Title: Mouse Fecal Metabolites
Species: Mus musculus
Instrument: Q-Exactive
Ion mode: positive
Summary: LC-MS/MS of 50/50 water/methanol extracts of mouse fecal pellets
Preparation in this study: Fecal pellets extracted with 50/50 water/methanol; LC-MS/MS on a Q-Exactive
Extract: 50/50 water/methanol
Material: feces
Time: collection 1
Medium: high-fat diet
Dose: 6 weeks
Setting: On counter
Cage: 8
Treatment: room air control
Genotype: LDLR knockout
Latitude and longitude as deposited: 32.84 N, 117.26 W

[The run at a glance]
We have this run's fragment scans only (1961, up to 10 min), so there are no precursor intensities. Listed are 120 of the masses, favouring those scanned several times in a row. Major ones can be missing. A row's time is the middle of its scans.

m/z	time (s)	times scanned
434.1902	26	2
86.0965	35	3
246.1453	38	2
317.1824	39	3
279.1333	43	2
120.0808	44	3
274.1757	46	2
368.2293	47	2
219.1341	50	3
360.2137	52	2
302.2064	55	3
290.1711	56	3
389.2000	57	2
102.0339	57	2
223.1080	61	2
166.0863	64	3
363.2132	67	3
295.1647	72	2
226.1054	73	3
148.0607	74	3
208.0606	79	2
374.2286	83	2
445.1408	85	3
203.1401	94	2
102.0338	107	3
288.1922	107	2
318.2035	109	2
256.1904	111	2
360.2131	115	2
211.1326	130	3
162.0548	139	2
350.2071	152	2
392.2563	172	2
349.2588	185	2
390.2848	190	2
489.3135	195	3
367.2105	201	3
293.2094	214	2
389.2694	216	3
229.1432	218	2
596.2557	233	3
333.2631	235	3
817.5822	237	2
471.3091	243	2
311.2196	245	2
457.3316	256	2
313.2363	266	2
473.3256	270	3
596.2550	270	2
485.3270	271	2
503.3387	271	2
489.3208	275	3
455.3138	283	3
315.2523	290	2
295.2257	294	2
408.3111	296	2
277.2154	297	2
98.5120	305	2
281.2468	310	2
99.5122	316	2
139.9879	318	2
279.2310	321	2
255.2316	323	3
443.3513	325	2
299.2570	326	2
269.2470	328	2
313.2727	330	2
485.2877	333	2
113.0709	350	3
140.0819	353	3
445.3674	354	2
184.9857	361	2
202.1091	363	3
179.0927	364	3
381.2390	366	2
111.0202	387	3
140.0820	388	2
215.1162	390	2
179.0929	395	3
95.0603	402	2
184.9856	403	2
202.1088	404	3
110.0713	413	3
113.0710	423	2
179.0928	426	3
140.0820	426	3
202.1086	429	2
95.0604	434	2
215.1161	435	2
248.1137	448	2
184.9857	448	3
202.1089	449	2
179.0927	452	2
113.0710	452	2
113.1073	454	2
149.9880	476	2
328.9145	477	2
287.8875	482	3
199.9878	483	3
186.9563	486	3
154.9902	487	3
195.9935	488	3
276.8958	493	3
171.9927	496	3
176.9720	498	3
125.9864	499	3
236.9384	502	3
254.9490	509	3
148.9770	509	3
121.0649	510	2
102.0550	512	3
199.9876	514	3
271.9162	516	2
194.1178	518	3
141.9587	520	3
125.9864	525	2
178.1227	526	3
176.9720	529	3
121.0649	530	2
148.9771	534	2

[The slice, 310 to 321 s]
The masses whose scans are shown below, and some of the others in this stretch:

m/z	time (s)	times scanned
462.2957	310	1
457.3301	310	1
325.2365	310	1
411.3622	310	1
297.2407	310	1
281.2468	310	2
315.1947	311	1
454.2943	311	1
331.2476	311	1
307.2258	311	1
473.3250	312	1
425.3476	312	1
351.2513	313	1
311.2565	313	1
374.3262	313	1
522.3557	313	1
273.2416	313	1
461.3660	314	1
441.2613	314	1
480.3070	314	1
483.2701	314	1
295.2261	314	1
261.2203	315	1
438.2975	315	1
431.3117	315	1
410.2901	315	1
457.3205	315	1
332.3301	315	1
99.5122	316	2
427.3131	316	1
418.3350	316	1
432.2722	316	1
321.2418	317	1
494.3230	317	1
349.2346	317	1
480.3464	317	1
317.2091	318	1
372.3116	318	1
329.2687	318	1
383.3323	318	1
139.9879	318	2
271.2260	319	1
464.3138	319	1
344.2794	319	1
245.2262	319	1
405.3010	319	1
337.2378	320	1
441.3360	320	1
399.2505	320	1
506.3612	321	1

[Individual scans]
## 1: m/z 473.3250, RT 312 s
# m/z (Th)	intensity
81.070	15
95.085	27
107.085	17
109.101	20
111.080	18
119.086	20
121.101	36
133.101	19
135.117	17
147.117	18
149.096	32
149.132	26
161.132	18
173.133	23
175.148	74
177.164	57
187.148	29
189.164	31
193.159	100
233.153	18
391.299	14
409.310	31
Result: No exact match. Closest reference: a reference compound, C=C(C)C1CCC2(C(=O)O)CCC3(C)C(CCC4C5(C)CCC(=O)C(C)(C)C5C(O)CC43C)C12 ([M+H]+ 471.3469), shifted by +1.9793 (+O -CH2). Formula C29H44O5, [M+H]+. Treat the relationship as a lead only.
Peaks:
- 81.070 C6H9+
- 95.085 C7H11+
- 107.085 C8H11+
- 109.101 C8H13+
- 111.080 C7H11O+
- 119.086 C9H11+
- 133.101 C10H13+
- 135.117 C10H15+
- 147.117 C11H15+
- 149.096 C10H13O+
- 149.132 C11H17+
- 161.132 C12H17+
- 173.133 C13H17+
- 175.148 C13H19+
- 177.164 C13H21+
- 187.148 C14H19+
- 189.164 C14H21+
- 193.159 C13H21O+
- 233.153 C15H21O2+
- 391.299 C28H39O+
- 409.310 C28H41O2+ (CH2O2 + H2O lost)

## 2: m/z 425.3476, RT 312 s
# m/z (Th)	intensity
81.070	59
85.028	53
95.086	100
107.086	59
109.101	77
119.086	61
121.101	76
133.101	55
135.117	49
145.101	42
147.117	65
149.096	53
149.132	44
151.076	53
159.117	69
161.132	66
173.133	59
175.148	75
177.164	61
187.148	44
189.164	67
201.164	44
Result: Fragments with one fitting formula: 173.133 C13H17+, 161.132 C12H17+, 159.117 C12H15+, 149.132 C11H17+, 147.117 C11H15+, 145.101 C11H13+, 135.117 C10H15+, 133.101 C10H13+, 119.086 C9H11+, 109.101 C8H13+, 107.086 C8H11+, 95.086 C7H11+, 85.028 C4H5O2+, 81.070 C6H9+. Formula candidates: C23H45N4O3+, score 0.18. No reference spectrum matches. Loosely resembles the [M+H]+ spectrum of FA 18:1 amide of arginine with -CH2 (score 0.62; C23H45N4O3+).

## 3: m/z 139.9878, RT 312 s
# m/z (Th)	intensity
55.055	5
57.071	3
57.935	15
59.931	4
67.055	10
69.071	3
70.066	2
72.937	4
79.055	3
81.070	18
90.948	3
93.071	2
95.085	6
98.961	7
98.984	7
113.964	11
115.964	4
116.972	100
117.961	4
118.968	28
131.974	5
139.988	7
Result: Likely inorganic or metal-containing ion.

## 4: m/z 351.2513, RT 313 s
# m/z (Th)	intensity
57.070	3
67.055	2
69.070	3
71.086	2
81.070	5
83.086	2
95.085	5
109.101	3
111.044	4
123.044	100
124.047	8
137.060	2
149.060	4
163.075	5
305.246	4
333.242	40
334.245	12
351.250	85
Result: Neutral losses: H2O to 333.242. Formula candidates: C21H35O4+, score 0.78; C19H36NaO4+, score 0.12. Under C21H35O4+: fragments: 333.242 C21H33O3+, 163.075 C10H11O2+, 149.060 C9H9O2+, 123.044 C7H7O2+, 95.085 C7H11+, 81.070 C6H9+. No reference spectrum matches.

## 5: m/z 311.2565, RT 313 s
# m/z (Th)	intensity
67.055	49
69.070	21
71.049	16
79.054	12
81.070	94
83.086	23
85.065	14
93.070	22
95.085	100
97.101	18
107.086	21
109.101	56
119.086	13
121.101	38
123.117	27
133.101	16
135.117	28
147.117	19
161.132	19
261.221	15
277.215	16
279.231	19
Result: Ion formula C19H35O3+; adduct and structure open. A better scan would help confirm this.
Peaks:
- 67.055 C5H7+
- 69.070 C5H9+
- 71.049 C4H7O+
- 79.054 C6H7+
- 81.070 C6H9+
- 83.086 C6H11+
- 85.065 C5H9O+
- 93.070 C7H9+
- 95.085 C7H11+
- 97.101 C7H13+
- 107.086 C8H11+
- 109.101 C8H13+
- 119.086 C9H11+
- 123.117 C9H15+ (C10H20O3 lost)
- 133.101 C10H13+
- 135.117 C10H15+ (C9H20O3 lost)
- 147.117 C11H15+
- 161.132 C12H17+
- 261.221 C18H29O+
- 277.215 C18H29O2+
- 279.231 C18H31O2+ (CH4O lost)

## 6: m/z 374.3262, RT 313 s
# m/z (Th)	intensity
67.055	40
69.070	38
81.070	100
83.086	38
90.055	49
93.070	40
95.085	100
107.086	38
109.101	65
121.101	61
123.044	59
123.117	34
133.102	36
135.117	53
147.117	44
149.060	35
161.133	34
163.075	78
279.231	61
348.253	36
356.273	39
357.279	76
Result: Tentative composition C21H44NO4+.
Peaks:
- 67.055 C5H7+
- 69.070 C5H9+
- 81.070 C6H9+
- 83.086 C6H11+
- 93.070 C7H9+
- 95.085 C7H11+
- 107.086 C8H11+
- 109.101 C8H13+
- 123.044 C7H7O2+
- 123.117 C9H15+
- 133.102 C10H13+
- 135.117 C10H15+
- 147.117 C11H15+
- 161.133 C12H17+
- 279.231 C18H31O2+

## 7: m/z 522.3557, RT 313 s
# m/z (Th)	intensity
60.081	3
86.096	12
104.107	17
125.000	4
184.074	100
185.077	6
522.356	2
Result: LPC 18:1, C26H52NO7P, [M+H]+; lysophosphatidylcholine by its class-specific fragments.
Peaks:
- 86.096 C5H12N+
- 104.107 C5H14NO+
- 125.000 C2H6O4P+
- 184.074 C5H15NO4P+
- 522.356 precursor

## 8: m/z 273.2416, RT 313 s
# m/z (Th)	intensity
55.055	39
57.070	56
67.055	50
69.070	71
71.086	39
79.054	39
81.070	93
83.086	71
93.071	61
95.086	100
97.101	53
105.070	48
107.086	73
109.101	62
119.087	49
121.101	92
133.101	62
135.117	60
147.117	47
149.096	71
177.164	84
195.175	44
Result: Ion C16H33O3+, likely [M+H]+ of C16H32O3; structure open. Likely class: Fatty Acyls.
Peaks:
- 55.055 C4H7+
- 57.070 C4H9+
- 67.055 C5H7+
- 69.070 C5H9+
- 71.086 C5H11+
- 79.054 C6H7+
- 81.070 C6H9+
- 83.086 C6H11+ (C10H22O3 lost)
- 93.071 C7H9+
- 95.086 C7H11+
- 97.101 C7H13+ (C9H20O3 lost)
- 105.070 C8H9+
- 107.086 C8H11+
- 109.101 C8H13+
- 133.101 C10H13+
- 135.117 C10H15+
- 147.117 C11H15+
- 177.164 C13H21+
- 195.175 C13H23O+

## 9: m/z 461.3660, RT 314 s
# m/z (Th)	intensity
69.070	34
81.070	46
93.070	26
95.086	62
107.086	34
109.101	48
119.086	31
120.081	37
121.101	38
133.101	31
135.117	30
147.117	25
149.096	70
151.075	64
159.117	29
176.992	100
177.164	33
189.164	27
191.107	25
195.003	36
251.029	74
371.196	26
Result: Fragments with one fitting formula: 159.117 C12H15+, 147.117 C11H15+, 135.117 C10H15+, 133.101 C10H13+, 120.081 C8H10N+, 119.086 C9H11+, 109.101 C8H13+, 107.086 C8H11+, 95.086 C7H11+, 93.070 C7H9+, 81.070 C6H9+, 69.070 C5H9+. Possible markers: 120.081 (phenylalanine immonium). No confident formula. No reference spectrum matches.

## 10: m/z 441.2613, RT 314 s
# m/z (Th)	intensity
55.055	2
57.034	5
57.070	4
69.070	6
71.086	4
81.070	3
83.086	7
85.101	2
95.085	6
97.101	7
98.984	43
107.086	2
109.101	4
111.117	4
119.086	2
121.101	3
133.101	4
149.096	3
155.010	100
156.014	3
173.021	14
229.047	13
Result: A weak lead: LPG O-14:1, C20H41O8P, [M+H]+.
Peaks:
- 57.034 C3H5O+
- 57.070 C4H9+
- 69.070 C5H9+
- 83.086 C6H11+
- 95.085 C7H11+
- 97.101 C7H13+
- 98.984 H4O4P+
- 155.010 C3H8O5P+
- 173.021 C3H10O6P+
- 229.047 C6H14O7P+

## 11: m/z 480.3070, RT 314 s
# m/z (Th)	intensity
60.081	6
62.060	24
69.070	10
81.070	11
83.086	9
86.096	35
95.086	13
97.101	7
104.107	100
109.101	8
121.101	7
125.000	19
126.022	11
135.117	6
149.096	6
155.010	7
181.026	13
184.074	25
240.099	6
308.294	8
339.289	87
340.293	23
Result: Ion formula C23H47NO7P+; adduct and structure open. Likely class: Glycerophospholipids.
Peaks:
- 60.081 C3H10N+
- 62.060 C2H8NO+
- 69.070 C5H9+
- 81.070 C6H9+
- 83.086 C6H11+
- 86.096 C5H12N+
- 95.086 C7H11+
- 97.101 C7H13+
- 104.107 C5H14NO+
- 109.101 C8H13+
- 125.000 C2H6O4P+
- 135.117 C10H15+
- 149.096 C10H13O+
- 155.010 C3H8O5P+
- 181.026 C5H10O5P+
- 184.074 C5H15NO4P+
- 240.099 C8H19NO5P+
- 308.294 C20H38NO+ (C3H9O6P lost)
- 339.289 C21H39O3+ (C2H8NO4P lost)

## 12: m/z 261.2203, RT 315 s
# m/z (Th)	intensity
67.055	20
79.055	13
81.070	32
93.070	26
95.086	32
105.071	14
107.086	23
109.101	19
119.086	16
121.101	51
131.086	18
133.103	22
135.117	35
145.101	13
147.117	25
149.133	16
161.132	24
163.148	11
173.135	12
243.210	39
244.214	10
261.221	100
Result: Ion formula C18H29O+; adduct and structure open. Likely class: Fatty Acyls.
Peaks:
- 67.055 C5H7+ (C13H22O lost)
- 79.055 C6H7+ (C12H22O lost)
- 81.070 C6H9+ (C12H20O lost)
- 93.070 C7H9+ (C11H20O lost)
- 95.086 C7H11+ (C11H18O lost)
- 105.071 C8H9+ (C10H20O lost)
- 107.086 C8H11+ (C10H18O lost)
- 109.101 C8H13+ (C10H16O lost)
- 119.086 C9H11+ (C9H18O lost)
- 131.086 C10H11+ (C8H18O lost)
- 135.117 C10H15+ (C8H14O lost)
- 145.101 C11H13+ (C7H16O lost)
- 147.117 C11H15+ (C7H14O lost)
- 149.133 C11H17+ (C7H12O lost)
- 161.132 C12H17+ (C6H12O lost)
- 163.148 C12H19+ (C6H10O lost)
- 243.210 C18H27+ (H2O lost)
- 261.221 precursor

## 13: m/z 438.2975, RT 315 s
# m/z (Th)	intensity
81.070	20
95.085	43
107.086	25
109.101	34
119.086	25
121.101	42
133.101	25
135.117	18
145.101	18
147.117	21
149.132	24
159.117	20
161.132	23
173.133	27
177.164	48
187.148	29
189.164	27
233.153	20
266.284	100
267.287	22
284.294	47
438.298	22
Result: A weak lead: LPE O-16:1, C21H44NO6P, [M+H]+. A better scan would help confirm this.
Peaks:
- 81.070 C6H9+
- 95.085 C7H11+
- 107.086 C8H11+
- 109.101 C8H13+
- 119.086 C9H11+
- 133.101 C10H13+
- 135.117 C10H15+
- 145.101 C11H13+
- 147.117 C11H15+
- 149.132 C11H17+
- 159.117 C12H15+
- 161.132 C12H17+
- 173.133 C13H17+
- 177.164 C13H21+
- 187.148 C14H19+
- 189.164 C14H21+
- 233.153 C15H21O2+
- 266.284 C18H36N+ (C3H9O6P lost)
- 284.294 C18H38NO+ (C3H7O5P lost)
- 438.298 precursor

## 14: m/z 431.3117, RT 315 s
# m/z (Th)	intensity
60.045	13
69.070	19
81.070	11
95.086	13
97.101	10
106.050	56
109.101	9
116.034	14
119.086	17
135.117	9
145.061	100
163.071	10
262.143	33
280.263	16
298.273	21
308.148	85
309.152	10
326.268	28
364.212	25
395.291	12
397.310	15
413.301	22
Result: Ion C22H43N2O6+, likely [M+H]+ of C22H42N2O6; structure open.
Candidates for C22H42N2O6 [M+H]+, with the chance of each:
- N-3-hydroxy-13-methyl-hexadecanoyl glycyl-serine, CC(C)CCCCCCCCCCCC(O)CC(=O)NCC(=O)NC(CO)C(=O)O, p=23%
- CCCCCCCCCCCCCCC(O)CC(=O)NCC(=O)NC(CO)C(=O)O (in silico), p=6%
- CCCC(C)CCCCCCCCCC(O)CC(=O)NCC(=O)NC(CO)C(=O)O, p=3%
- not listed, p=68%
Peaks:
- 60.045 C2H6NO+
- 69.070 C5H9+
- 81.070 C6H9+
- 95.086 C7H11+
- 97.101 C7H13+
- 106.050 C3H8NO3+
- 109.101 C8H13+
- 116.034 C4H6NO3+
- 119.086 C9H11+
- 135.117 C10H15+
- 145.061 C5H9N2O3+
- 163.071 C5H11N2O4+
- 280.263 C18H34NO+ (C4H9NO5 lost)
- 298.273 C18H36NO2+ (C4H7NO4 lost)
- 326.268 C19H36NO3+ (C3H7NO3 lost)
- 395.291 C22H39N2O4+ (2 H2O lost)
- 413.301 C22H41N2O5+ (H2O lost)

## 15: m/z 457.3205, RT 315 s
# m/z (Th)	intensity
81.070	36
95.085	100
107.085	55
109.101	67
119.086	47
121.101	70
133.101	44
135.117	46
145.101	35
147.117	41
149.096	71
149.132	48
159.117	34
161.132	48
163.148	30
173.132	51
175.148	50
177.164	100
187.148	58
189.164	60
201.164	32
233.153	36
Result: Fragments with one fitting formula: 173.132 C13H17+, 163.148 C12H19+, 161.132 C12H17+, 159.117 C12H15+, 149.132 C11H17+, 147.117 C11H15+, 145.101 C11H13+, 135.117 C10H15+, 133.101 C10H13+, 119.086 C9H11+, 109.101 C8H13+, 107.085 C8H11+, 95.085 C7H11+, 81.070 C6H9+. Formula candidates: C31H41N2O+, score 0.21. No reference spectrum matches.

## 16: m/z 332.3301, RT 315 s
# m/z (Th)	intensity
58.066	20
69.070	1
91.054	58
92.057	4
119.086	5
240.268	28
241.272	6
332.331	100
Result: Benzyl-dimethyl-tetradecylammonium, CCCCCCCCCCCCCC[N+](C)(C)Cc1ccccc1 or a close isomer (C23H42N, [M]+). Likely class: Benzene and substituted derivatives.
Peaks:
- 58.066 C3H8N+
- 91.054 C7H7+
- 119.086 C9H11+
- 240.268 C16H34N+ (C7H8 lost)
- 332.331 precursor

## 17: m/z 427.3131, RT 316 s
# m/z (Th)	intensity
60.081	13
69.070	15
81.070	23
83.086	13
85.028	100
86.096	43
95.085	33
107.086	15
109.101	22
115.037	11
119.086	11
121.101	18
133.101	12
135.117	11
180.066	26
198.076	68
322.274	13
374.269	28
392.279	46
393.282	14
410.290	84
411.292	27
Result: Fragments with one fitting formula: 135.117 C10H15+, 133.101 C10H13+, 119.086 C9H11+, 109.101 C8H13+, 107.086 C8H11+, 95.085 C7H11+, 86.096 C5H12N+, 85.028 C4H5O2+, 83.086 C6H11+, 81.070 C6H9+, 69.070 C5H9+, 60.081 C3H10N+. Possible markers: 86.096 (leucine or isoleucine immonium), 85.028 (the acylcarnitine marker). No confident formula. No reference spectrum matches.

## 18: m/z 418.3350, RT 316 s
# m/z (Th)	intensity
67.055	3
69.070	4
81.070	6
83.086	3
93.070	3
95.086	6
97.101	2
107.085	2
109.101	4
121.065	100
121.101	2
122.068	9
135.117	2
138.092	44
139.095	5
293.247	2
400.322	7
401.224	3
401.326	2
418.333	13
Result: Ion C26H44NO3+, likely [M+H]+ of C26H43NO3; structure open. Likely class: Phenols.
Peaks:
- 81.070 C6H9+
- 95.086 C7H11+
- 121.065 C8H9O+
- 138.092 C8H12NO+
- 400.322 C26H42NO2+ (H2O lost)
- 418.333 precursor

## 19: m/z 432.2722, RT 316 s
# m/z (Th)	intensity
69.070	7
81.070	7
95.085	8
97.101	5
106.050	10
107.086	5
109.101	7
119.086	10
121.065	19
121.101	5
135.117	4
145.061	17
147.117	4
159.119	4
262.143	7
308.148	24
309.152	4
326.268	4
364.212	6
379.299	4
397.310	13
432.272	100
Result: Ion formula C23H39NNaO5+; adduct and structure open. This ion alone may not settle the call.
Peaks:
- 69.070 C5H9+
- 81.070 C6H9+
- 95.085 C7H11+
- 97.101 C7H13+
- 106.050 C3H8NO3+
- 107.086 C8H11+
- 109.101 C8H13+
- 119.086 C9H11+
- 121.065 C8H9O+
- 135.117 C10H15+
- 147.117 C11H15+
- 432.272 precursor

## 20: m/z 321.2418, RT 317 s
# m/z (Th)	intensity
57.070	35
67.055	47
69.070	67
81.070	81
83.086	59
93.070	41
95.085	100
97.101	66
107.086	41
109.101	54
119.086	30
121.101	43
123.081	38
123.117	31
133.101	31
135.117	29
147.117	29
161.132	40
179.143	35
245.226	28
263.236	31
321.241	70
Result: Tentative composition C20H33O3+.
Peaks:
- 57.070 C4H9+
- 67.055 C5H7+
- 69.070 C5H9+
- 81.070 C6H9+
- 83.086 C6H11+
- 93.070 C7H9+
- 95.085 C7H11+
- 97.101 C7H13+
- 107.086 C8H11+
- 109.101 C8H13+
- 119.086 C9H11+
- 123.081 C8H11O+ (C12H22O2 lost)
- 123.117 C9H15+ (C11H18O3 lost)
- 133.101 C10H13+ (C10H20O3 lost)
- 135.117 C10H15+ (C10H18O3 lost)
- 147.117 C11H15+ (C9H18O3 lost)
- 161.132 C12H17+ (C8H16O3 lost)
- 179.143 C12H19O+ (C8H14O2 lost)
- 245.226 C18H29+ (C2H4O3 lost)
- 263.236 C18H31O+ (C2H2O2 lost)
- 321.241 precursor

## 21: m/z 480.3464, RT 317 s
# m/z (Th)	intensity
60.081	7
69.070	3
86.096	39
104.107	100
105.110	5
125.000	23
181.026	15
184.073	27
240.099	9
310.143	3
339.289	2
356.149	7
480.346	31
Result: Ion C24H51NO6P+, likely [M+H]+ of C24H50NO6P; structure open. Likely class: Glycerophospholipids. A better scan would help confirm this.
Peaks:
- 60.081 C3H10N+
- 86.096 C5H12N+
- 104.107 C5H14NO+
- 125.000 C2H6O4P+
- 181.026 C5H10O5P+
- 184.073 C5H15NO4P+
- 240.099 C8H19NO5P+
- 480.346 precursor

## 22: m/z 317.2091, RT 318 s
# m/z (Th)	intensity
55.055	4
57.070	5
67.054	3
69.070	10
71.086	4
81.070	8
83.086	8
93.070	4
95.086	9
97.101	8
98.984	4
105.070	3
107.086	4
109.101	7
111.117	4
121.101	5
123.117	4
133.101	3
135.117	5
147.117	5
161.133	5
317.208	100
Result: Ion formula C18H30NaO3+; adduct and structure open. This ion alone may not settle the call.
Peaks:
- 55.055 C4H7+
- 57.070 C4H9+
- 67.054 C5H7+
- 69.070 C5H9+
- 71.086 C5H11+
- 81.070 C6H9+
- 83.086 C6H11+
- 93.070 C7H9+
- 95.086 C7H11+
- 97.101 C7H13+
- 105.070 C8H9+
- 107.086 C8H11+
- 109.101 C8H13+
- 111.117 C8H15+
- 123.117 C9H15+ (C9H15NaO3 lost)
- 133.101 C10H13+ (C8H17NaO3 lost)
- 135.117 C10H15+ (C8H15NaO3 lost)
- 147.117 C11H15+ (C7H15NaO3 lost)
- 161.133 C12H17+ (C6H13NaO3 lost)
- 317.208 precursor

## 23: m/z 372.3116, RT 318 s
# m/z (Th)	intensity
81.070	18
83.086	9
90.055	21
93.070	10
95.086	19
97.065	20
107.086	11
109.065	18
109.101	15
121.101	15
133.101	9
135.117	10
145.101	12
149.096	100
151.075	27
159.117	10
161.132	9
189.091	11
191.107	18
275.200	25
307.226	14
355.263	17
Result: Tentative composition C21H42NO4+.
Peaks:
- 81.070 C6H9+
- 83.086 C6H11+
- 90.055 C3H8NO2+
- 93.070 C7H9+
- 95.086 C7H11+
- 97.065 C6H9O+
- 107.086 C8H11+
- 109.065 C7H9O+
- 109.101 C8H13+
- 133.101 C10H13+
- 135.117 C10H15+
- 145.101 C11H13+
- 149.096 C10H13O+
- 151.075 C9H11O2+
- 159.117 C12H15+
- 161.132 C12H17+
- 191.107 C12H15O2+

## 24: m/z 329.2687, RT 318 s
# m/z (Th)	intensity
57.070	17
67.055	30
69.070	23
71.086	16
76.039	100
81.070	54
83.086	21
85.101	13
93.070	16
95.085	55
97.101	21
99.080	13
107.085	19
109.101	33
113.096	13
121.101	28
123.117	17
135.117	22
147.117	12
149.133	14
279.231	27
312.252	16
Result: Ion formula C19H37O4+; adduct and structure open.
Peaks:
- 57.070 C4H9+
- 67.055 C5H7+
- 69.070 C5H9+
- 71.086 C5H11+
- 81.070 C6H9+
- 83.086 C6H11+
- 85.101 C6H13+
- 93.070 C7H9+
- 95.085 C7H11+
- 97.101 C7H13+
- 99.080 C6H11O+
- 107.085 C8H11+
- 109.101 C8H13+
- 113.096 C7H13O+
- 123.117 C9H15+
- 135.117 C10H15+
- 147.117 C11H15+
- 149.133 C11H17+
- 279.231 C18H31O2+

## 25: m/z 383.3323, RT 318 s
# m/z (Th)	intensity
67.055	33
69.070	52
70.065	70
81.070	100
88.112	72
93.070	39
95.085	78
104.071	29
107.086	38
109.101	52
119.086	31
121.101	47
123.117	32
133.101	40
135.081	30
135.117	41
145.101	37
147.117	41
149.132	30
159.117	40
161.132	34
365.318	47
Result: Fragments with one fitting formula: 161.132 C12H17+, 159.117 C12H15+, 149.132 C11H17+, 147.117 C11H15+, 145.101 C11H13+, 135.117 C10H15+, 133.101 C10H13+, 123.117 C9H15+, 119.086 C9H11+, 109.101 C8H13+, 107.086 C8H11+, 104.071 C4H10NO2+, 95.085 C7H11+, 93.070 C7H9+, 88.112 C5H14N+, 81.070 C6H9+, 70.065 C4H8N+, 69.070 C5H9+, 67.055 C5H7+. Possible markers: 70.065 (proline immonium). No confident formula. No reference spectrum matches.

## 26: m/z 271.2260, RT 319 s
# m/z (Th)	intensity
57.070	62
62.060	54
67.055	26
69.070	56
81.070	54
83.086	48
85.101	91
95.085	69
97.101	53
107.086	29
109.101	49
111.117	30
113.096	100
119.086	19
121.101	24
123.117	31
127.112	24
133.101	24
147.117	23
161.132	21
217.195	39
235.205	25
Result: Ion C16H31O3+, likely [M+H]+ of C16H30O3; structure open. Likely class: Fatty Acyls.
Peaks:
- 57.070 C4H9+
- 67.055 C5H7+
- 69.070 C5H9+
- 81.070 C6H9+ (C10H22O3 lost)
- 83.086 C6H11+ (C10H20O3 lost)
- 85.101 C6H13+ (C10H18O3 lost)
- 95.085 C7H11+ (C9H20O3 lost)
- 97.101 C7H13+ (C9H18O3 lost)
- 107.086 C8H11+
- 109.101 C8H13+ (C8H18O3 lost)
- 111.117 C8H15+ (C8H16O3 lost)
- 113.096 C7H13O+ (C9H18O2 lost)
- 119.086 C9H11+
- 123.117 C9H15+ (C7H16O3 lost)
- 127.112 C8H15O+ (C8H16O2 lost)
- 133.101 C10H13+
- 147.117 C11H15+
- 217.195 C16H25+ (3 H2O lost)
- 235.205 C16H27O+ (2 H2O lost)

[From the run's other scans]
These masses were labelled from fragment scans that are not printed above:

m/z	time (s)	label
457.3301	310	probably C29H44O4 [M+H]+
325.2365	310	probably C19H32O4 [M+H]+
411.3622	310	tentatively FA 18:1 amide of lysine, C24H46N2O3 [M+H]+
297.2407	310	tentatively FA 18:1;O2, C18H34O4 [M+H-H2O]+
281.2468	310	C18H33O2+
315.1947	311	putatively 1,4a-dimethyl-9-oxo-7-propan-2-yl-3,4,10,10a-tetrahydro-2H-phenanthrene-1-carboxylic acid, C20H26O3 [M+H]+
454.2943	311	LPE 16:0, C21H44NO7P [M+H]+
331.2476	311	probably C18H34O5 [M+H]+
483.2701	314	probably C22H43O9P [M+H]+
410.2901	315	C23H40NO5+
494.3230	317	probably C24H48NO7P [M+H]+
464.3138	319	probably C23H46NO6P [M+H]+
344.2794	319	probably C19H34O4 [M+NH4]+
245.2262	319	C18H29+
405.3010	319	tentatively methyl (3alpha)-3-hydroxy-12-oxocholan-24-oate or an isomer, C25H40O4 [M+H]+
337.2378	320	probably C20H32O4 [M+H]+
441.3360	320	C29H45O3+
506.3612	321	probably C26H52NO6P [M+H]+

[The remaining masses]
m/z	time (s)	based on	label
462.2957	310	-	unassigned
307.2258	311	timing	probably [M+H-H2O]+ of the molecule that gives 325.2365 (C19H32O4)
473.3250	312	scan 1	probably C29H44O5 [M+H]+
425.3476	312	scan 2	unassigned
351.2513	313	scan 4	unassigned
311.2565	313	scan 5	probably C19H35O3+
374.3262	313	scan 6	tentatively C21H44NO4+
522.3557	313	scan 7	LPC 18:1, C26H52NO7P [M+H]+
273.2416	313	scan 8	probably C16H32O3 [M+H]+
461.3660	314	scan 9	unassigned
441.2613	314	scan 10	tentatively LPG O-14:1, C20H41O8P [M+H]+
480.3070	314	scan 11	C23H47NO7P+
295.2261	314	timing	probably [M+H-2H2O]+ of the molecule that gives 331.2476 (C18H34O5)
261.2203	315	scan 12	C18H29O+
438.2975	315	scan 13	tentatively LPE O-16:1, C21H44NO6P [M+H]+
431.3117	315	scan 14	probably C22H42N2O6 [M+H]+
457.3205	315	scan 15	unassigned
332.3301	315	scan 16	Benzyl-dimethyl-tetradecylammonium or an isomer, C23H42N [M]+, usually a lab contaminant
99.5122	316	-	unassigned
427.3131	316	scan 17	unassigned
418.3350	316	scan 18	probably C26H43NO3 [M+H]+
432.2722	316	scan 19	probably C23H39NNaO5+
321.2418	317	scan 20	tentatively C20H33O3+
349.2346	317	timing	probably [M+Na]+ of the molecule that gives 344.2794 (C19H34O4)
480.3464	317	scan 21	probably C24H50NO6P [M+H]+
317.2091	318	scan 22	probably C18H30NaO3+
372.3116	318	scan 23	tentatively C21H42NO4+
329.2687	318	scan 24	C19H37O4+
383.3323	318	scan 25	unassigned
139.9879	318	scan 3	probably an inorganic or metal-containing ion
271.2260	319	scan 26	probably C16H30O3 [M+H]+
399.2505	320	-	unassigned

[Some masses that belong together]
- At 310 s, 2 masses probably come from one molecule, C19H32O4: 325.2365 [M+H]+ and 307.2258 [M+H-H2O]+.
- At 311 s, 2 masses probably come from one molecule, C18H34O5: 331.2476 [M+H]+ and 295.2261 [M+H-2H2O]+.
- At 319 s, 2 masses probably come from one molecule, C19H34O4: 344.2794 [M+NH4]+ and 349.2346 [M+Na]+.